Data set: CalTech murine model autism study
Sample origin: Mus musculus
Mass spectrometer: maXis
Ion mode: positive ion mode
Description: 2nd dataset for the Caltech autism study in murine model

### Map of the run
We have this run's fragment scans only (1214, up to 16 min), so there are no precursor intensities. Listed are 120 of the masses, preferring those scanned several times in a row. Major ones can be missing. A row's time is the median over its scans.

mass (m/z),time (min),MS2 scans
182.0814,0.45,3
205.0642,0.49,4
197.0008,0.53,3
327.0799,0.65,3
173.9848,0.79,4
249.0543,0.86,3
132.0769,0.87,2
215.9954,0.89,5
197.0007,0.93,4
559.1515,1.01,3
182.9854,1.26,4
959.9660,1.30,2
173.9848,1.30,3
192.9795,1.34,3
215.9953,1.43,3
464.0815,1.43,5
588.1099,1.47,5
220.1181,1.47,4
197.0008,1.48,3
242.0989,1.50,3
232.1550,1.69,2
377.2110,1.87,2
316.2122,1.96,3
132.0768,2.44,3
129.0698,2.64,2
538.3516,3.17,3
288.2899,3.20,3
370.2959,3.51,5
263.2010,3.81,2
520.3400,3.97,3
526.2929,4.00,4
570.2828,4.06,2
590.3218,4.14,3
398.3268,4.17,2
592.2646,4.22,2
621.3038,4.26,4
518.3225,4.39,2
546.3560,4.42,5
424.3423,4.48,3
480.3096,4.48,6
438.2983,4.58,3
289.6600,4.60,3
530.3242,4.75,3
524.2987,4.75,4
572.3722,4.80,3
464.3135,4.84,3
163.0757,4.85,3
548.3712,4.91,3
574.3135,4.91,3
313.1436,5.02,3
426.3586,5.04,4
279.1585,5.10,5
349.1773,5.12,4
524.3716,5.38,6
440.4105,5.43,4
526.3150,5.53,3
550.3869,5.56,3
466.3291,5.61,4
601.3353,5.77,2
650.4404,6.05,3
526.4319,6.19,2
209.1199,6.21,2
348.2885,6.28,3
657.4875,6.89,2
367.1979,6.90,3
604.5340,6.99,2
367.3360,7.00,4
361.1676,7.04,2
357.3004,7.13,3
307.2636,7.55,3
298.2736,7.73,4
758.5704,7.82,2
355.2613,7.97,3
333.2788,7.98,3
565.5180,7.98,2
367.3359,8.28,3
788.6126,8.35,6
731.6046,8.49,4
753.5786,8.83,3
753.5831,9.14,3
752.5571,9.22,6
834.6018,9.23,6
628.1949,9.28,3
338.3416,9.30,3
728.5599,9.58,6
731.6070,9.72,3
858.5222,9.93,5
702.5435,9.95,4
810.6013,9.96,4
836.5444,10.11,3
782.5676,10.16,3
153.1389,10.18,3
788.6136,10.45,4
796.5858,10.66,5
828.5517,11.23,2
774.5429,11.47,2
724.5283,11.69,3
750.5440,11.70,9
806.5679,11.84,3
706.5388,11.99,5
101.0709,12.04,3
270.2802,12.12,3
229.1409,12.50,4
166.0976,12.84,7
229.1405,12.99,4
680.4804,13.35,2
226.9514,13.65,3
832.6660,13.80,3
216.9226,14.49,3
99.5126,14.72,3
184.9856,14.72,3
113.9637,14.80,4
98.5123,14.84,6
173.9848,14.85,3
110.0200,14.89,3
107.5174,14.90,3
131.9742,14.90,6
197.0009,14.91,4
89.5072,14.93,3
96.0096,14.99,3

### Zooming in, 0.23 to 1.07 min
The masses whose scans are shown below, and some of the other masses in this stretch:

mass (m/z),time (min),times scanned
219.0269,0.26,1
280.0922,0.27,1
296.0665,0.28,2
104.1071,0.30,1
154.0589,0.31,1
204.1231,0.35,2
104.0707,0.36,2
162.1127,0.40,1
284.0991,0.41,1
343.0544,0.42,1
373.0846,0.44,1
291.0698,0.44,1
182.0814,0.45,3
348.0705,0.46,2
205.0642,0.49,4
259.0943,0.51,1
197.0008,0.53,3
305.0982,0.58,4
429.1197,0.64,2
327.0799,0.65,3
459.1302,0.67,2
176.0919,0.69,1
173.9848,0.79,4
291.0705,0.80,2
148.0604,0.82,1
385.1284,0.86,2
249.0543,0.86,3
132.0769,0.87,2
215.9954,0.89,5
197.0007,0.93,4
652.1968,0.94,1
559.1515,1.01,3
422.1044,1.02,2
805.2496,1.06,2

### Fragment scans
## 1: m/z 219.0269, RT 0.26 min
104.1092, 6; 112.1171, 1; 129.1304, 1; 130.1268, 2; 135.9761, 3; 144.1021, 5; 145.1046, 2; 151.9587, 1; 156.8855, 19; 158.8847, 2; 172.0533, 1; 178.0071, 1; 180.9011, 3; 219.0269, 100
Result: Likely inorganic or metal-containing ion. A better scan would help confirm this.

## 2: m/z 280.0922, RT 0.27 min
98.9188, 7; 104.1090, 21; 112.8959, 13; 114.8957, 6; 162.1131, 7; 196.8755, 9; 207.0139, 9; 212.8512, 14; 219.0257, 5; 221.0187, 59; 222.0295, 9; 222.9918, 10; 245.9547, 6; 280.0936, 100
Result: [M+Na]+ of C8H20NO6P; best candidate, uncertain: Glycero-3-phosphocholine, C[N+](C)(C)CCOP(=O)([O-])OCC(O)CO.

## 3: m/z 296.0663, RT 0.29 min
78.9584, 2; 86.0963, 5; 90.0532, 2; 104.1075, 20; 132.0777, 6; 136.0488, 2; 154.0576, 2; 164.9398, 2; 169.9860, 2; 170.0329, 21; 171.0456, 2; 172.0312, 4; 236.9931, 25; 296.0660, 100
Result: Comes out with scan 2, and the two masses fit one molecule, C8H20NO6P, as [M+Na]+ there and [M+K]+ here. Tentatively Glycero-3-phosphocholine, C[N+](C)(C)CCOP(=O)([O-])OCC(O)CO or a related isomer (C8H20NO6P, [M+K]+). This ion alone may not settle the call.
Peaks:
  296.0660 precursor
  236.9931 C5H11KO6P+ (C3H9N lost)
  104.1075 C5H14NO+
  86.0963 C5H12N+

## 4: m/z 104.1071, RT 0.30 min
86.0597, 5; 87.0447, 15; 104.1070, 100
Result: Best ion formula, uncertain: C5H14NO+. A better scan would help confirm this.

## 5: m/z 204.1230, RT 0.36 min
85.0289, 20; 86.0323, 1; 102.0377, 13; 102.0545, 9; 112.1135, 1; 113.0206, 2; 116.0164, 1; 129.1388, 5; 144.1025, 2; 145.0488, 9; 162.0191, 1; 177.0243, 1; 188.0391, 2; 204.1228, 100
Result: The ion is C9H18NO4+. A better scan would help confirm this.
Peaks:
  204.1228 precursor
  145.0488 C6H9O4+ (C3H9N lost)
  144.1025 C7H14NO2+ (C2H4O2 lost)
  102.0545 C4H8NO2+
  85.0289 C4H5O2+

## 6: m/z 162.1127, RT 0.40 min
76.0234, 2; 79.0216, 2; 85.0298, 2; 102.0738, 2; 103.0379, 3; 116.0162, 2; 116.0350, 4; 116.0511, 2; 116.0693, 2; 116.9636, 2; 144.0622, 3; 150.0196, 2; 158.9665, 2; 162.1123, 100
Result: The ion is C7H16NO3+. A better scan would help confirm this.

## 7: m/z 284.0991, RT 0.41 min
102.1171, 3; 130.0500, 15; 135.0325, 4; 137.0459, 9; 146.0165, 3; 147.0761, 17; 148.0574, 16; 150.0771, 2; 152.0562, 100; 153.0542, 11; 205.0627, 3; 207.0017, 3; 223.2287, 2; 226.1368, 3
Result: Ion C10H14N5O5+, likely [M+H]+ of C10H13N5O5; structure open.
Peaks:
  147.0761 C5H11N2O3+
  137.0459 C5H5N4O+
  130.0500 C5H8NO3+

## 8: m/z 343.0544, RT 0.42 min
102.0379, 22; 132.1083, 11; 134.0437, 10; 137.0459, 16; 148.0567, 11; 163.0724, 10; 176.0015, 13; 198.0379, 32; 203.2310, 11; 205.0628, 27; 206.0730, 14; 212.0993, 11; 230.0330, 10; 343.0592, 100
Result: Formula: undetermined. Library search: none.

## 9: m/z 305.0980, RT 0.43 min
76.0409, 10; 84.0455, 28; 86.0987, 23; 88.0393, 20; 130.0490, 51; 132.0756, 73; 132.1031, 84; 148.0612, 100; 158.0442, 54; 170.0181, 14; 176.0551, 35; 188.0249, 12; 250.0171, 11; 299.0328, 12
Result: Tentatively spaglumic acid, CC(=O)NC(CC(=O)O)C(=O)NC(CCC(=O)O)C(=O)O or a related isomer (C11H16N2O8, [M+H]+).
Peaks:
  176.0551 C6H10NO5+
  158.0442 C6H8NO4+
  148.0612 C5H10NO4+
  132.1031 C6H14NO2+
  88.0393 C3H6NO2+
  84.0455 C4H6NO+
Possible structures for C11H16N2O8 [M+H]+ (probability):
  spaglumic acid, CC(=O)NC(CC(=O)O)C(=O)NC(CCC(=O)O)C(=O)O (0.21)
  CC(=O)NC(CC(=O)NC(CCC(=O)O)C(=O)O)C(=O)O (0.13)
  CC(=O)OC(=O)C(N)CCC(=O)OC(=O)C(N)CC(=O)O (0.04)
  none of these (0.62)

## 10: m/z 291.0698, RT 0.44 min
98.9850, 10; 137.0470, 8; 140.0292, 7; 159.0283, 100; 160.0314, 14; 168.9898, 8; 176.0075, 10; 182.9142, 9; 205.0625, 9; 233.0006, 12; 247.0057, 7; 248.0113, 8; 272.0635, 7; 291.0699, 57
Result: [M+Na]+ of C10H12N4O5; best candidate, uncertain: Inosine, O=c1nc[nH]c2c1ncn2C1OC(CO)C(O)C1O. Likely class: Purine nucleosides. A better scan would help confirm this.
Peaks:
  291.0699 precursor
  176.0075 C5H3N3NaO3+
  159.0283 C5H4N4NaO+
  137.0470 C5H5N4O+
Possible structures for C10H12N4O5 [M+Na]+ (probability):
  Inosine, O=c1nc[nH]c2c1ncn2C1OC(CO)C(O)C1O (0.67)
  Allopurinol riboside, OCC1OC(n2ncc3c(O)ncnc32)C(O)C1O (0.03)
  none of these (0.30)

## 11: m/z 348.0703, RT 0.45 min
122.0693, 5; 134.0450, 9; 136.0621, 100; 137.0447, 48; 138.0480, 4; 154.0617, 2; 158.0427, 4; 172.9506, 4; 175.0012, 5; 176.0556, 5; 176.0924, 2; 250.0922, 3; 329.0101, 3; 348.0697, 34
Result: [M+H]+ of C10H14N5O7P: adenosine 5'-monophosphate, Nc1ncnc2c1ncn2C1OC(COP(=O)(O)O)C(O)C1O, or an isomer much like it.
Peaks:
  348.0697 precursor
  136.0621 C5H6N5+
  134.0450 C4H8NO4+
Possible structures for C10H14N5O7P [M+H]+ (probability):
  adenosine 5'-monophosphate, Nc1ncnc2c1ncn2C1OC(COP(=O)(O)O)C(O)C1O (0.48)
  3'-AMP, Nc1ncnc2c1ncn2C1OC(CO)C(OP(=O)(O)O)C1O (0.14)
  2'-Adenylic acid, Nc1ncnc2c1ncn2C1OC(CO)C(O)C1OP(=O)(O)O (0.12)
  7-(5-O-phosphono-ribofuranosyl)-7H-purin-2-amine, N=c1nc2ncn(C3OC(COP(=O)(O)O)C(O)C3O)c2c[nH]1 (0.06)
  Alpha-adenosine monophosphate, Nc1ncnc2ncn(C3OC(COP(=O)(O)O)C(O)C3O)c12 (0.04)
  none of these (0.16)

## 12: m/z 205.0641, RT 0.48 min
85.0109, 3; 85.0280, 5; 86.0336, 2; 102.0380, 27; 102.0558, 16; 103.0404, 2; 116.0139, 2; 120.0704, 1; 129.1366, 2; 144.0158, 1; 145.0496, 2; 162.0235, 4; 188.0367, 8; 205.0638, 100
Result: Ion C7H13N2O3S+, likely [M+H]+ of C7H12N2O3S; structure open. A better scan would help confirm this.
Peaks:
  205.0638 precursor
  102.0558 C4H8NO2+
  102.0380 C4H8NS+
  85.0280 C4H5O2+
  85.0109 C4H5S+
Possible structures for C7H12N2O3S [M+H]+ (probability):
  2-[(2-methyl-1,3-thiazolidine-4-carbonyl)amino]acetic acid, CC1NC(C(=O)NCC(=O)O)CS1 (0.27)
  none of these (0.73)

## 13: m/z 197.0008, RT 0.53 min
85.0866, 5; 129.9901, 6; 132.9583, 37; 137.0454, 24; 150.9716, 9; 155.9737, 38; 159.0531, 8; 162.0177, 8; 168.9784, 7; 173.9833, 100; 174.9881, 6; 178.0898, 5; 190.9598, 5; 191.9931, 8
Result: Likely inorganic or metal-containing ion.

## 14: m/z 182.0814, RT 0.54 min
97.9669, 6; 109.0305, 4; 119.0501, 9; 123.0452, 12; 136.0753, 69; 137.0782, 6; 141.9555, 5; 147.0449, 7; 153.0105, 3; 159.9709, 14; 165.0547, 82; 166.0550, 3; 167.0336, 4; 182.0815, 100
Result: [M+H]+ of C9H11NO3, probably Tyrosine, NC(Cc1ccc(O)cc1)C(=O)O. A better scan would help confirm this.
Peaks:
  182.0815 precursor
  165.0547 C9H9O3+ (NH3 lost)
  147.0449 C9H7O2+ (H2O + NH3 lost)
  136.0753 C8H10NO+ tyrosine immonium
  123.0452 C7H7O2+ (C2H5NO lost)
  119.0501 C8H7O+ (CH5NO2 lost)
Possible structures for C9H11NO3 [M+H]+ (probability):
  Tyrosine, NC(Cc1ccc(O)cc1)C(=O)O (0.77)
  none of these (0.23)

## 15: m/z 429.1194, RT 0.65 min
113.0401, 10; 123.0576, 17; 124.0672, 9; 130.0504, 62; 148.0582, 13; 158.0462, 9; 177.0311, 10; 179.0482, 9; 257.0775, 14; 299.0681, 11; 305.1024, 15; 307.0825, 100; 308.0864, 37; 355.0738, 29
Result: By mass alone: 130.0504 C5H8NO3+. Formula: undetermined. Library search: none.

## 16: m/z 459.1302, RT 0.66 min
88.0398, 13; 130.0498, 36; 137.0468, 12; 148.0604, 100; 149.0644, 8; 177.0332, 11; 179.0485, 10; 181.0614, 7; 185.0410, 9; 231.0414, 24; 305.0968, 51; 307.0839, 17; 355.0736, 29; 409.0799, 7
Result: Likely metal adduct ion.

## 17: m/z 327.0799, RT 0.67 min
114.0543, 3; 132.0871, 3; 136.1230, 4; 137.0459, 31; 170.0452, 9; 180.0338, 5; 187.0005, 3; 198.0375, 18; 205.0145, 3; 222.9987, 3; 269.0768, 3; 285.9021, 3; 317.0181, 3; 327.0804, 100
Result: This mass peaks at the same time as that of scan 9, and together they fit one molecule, C11H16N2O8, as [M+H]+ there and [M+Na]+ here. So this ion is probably C11H16N2NaO8+.
Peaks:
  327.0804 precursor
  269.0768 C11H13N2O6+
  198.0375 C6H9NNaO5+
  170.0452 C7H8NO4+
  114.0543 C5H8NO2+
Possible structures for C11H16N2O8 [M+Na]+ (probability):
  CC(=O)NC(CC(=O)NC(CCC(=O)O)C(=O)O)C(=O)O (0.08)
  spaglumic acid, CC(=O)NC(CC(=O)O)C(=O)NC(CCC(=O)O)C(=O)O (0.04)
  none of these (0.88)

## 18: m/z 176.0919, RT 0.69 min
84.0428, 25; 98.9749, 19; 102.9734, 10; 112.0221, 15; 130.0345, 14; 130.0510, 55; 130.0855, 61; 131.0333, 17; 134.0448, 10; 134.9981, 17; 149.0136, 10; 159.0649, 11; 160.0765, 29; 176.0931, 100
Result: [M+H]+ of C7H13NO4; best candidate, uncertain: Poly(gamma-ethyl L-glutamate), CCOC(=O)CCC(N)C(=O)O.

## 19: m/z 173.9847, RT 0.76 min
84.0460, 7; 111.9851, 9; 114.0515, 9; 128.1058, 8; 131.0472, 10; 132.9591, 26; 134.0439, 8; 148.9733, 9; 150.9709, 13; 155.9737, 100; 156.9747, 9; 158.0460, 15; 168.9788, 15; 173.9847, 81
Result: Best ion formula, uncertain: C5H4NO4S+. A better scan would help confirm this.

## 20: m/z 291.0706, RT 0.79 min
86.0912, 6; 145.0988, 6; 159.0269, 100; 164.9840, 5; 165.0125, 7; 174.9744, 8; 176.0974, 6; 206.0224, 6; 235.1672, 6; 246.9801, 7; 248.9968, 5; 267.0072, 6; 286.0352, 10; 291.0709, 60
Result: Ion C10H12N4NaO5+, likely [M+Na]+ of C10H12N4O5; structure open. This ion alone may not settle the call.
Peaks:
  291.0709 precursor
  159.0269 C4H8NaO5+

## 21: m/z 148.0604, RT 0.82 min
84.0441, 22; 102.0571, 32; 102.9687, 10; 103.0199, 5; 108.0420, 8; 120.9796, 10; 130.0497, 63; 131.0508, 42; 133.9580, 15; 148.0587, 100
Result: Precursor loses H2O to 130.0497, CH2O2 + H2O to 84.0441. By mass alone: 130.0497 C5H8NO3+, 84.0441 C4H6NO+. Possible markers: 84.0441 (glutamate or glutamine fragment). Formula: undetermined. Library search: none.

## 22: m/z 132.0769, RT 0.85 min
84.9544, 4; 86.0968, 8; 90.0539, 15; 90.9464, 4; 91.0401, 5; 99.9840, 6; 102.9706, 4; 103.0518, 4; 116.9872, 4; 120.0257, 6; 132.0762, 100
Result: Best ion formula, uncertain: C4H10N3O2+.

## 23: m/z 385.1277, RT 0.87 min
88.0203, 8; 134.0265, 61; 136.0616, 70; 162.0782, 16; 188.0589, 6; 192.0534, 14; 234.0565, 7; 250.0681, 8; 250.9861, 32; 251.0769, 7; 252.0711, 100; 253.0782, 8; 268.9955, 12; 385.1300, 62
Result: The ion is C14H21N6O5S+.
Peaks:
  385.1300 precursor
  251.0769 C10H11N4O4+
  192.0534 C9H8N2O3+•
  162.0782 C7H8N5+
  134.0265 C4H8NO2S+

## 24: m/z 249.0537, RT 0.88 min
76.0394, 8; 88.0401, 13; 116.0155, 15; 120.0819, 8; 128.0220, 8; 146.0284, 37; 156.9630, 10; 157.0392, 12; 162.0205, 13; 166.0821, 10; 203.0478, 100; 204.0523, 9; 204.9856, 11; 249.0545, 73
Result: Precursor loses CH2O2 to 203.0478. By mass alone: 120.0819 C8H10N+, 88.0401 C3H6NO2+, 76.0394 C2H6NO2+. Formula: undetermined. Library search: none.

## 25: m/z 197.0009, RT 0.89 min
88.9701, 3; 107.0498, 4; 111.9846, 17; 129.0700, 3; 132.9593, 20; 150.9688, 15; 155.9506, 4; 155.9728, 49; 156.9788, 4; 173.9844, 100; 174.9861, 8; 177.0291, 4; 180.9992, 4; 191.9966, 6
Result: Likely inorganic or metal-containing ion.

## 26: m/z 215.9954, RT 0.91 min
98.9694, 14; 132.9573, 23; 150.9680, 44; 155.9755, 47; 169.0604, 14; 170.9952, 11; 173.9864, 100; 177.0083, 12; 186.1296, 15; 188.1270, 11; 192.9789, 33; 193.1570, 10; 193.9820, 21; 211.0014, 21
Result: Likely inorganic or metal-containing ion. A better scan would help confirm this.

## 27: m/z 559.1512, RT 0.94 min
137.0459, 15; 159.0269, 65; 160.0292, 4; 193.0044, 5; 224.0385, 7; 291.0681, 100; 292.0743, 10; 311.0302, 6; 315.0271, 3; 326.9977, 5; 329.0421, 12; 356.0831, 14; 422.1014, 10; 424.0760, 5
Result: The ion is C20H24N8NaO10+. A better scan would help confirm this.
Peaks:
  137.0459 C5H5N4O+

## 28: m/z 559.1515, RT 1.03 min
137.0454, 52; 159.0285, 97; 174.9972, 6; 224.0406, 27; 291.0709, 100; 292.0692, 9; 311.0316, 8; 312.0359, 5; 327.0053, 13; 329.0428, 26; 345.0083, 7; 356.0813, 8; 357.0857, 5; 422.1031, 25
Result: The ion is C20H24N8NaO10+. A better scan would help confirm this.
Peaks:
  422.1031 C13H17N7NaO8+

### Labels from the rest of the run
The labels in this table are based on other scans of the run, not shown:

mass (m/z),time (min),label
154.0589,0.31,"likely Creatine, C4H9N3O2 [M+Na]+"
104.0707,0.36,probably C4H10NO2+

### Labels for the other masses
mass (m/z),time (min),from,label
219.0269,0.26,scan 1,probably an inorganic or metal-containing ion
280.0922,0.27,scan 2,"tentatively Glycero-3-phosphocholine, C8H20NO6P [M+Na]+"
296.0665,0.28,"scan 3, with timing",probably [M+K]+ of the molecule that gives 280.0922 (tentatively Glycero-3-phosphocholine)
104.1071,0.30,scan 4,tentatively C5H14NO+
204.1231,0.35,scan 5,probably C9H18NO4+
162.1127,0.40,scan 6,probably C7H16NO3+
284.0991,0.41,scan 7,probably C10H13N5O5 [M+H]+
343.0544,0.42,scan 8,unknown
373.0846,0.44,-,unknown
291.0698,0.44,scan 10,"tentatively Inosine, C10H12N4O5 [M+Na]+"
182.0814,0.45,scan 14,"likely Tyrosine, C9H11NO3 [M+H]+"
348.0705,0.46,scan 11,"adenosine 5'-monophosphate or an isomer, C10H14N5O7P [M+H]+"
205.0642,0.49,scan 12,probably C7H12N2O3S [M+H]+
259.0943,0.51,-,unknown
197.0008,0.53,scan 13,probably an inorganic or metal-containing ion
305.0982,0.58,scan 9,"tentatively spaglumic acid or an isomer, C11H16N2O8 [M+H]+"
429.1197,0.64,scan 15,unknown
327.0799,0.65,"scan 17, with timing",probably [M+Na]+ of the molecule that gives 305.0982 (tentatively spaglumic acid or an isomer)
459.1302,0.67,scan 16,probably a metal adduct ion
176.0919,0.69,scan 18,"tentatively Poly(gamma-ethyl L-glutamate), C7H13NO4 [M+H]+"
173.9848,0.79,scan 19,tentatively C5H4NO4S+
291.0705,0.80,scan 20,probably C10H12N4O5 [M+Na]+
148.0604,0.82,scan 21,unknown
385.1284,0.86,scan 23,C14H21N6O5S+
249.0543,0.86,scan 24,unknown
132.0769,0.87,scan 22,tentatively C4H10N3O2+
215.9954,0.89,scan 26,probably an inorganic or metal-containing ion
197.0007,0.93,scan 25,probably an inorganic or metal-containing ion
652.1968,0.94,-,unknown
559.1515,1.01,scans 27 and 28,probably C20H24N8NaO10+
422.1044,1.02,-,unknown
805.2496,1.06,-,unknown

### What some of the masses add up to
- At 0.27 min, 2 masses probably come from one molecule, tentatively Glycero-3-phosphocholine (C8H20NO6P): 280.0922 [M+Na]+ and 296.0665 [M+K]+.
- At 0.58 min, 2 masses probably come from one molecule, tentatively spaglumic acid or an isomer (C11H16N2O8): 305.0982 [M+H]+ and 327.0799 [M+Na]+.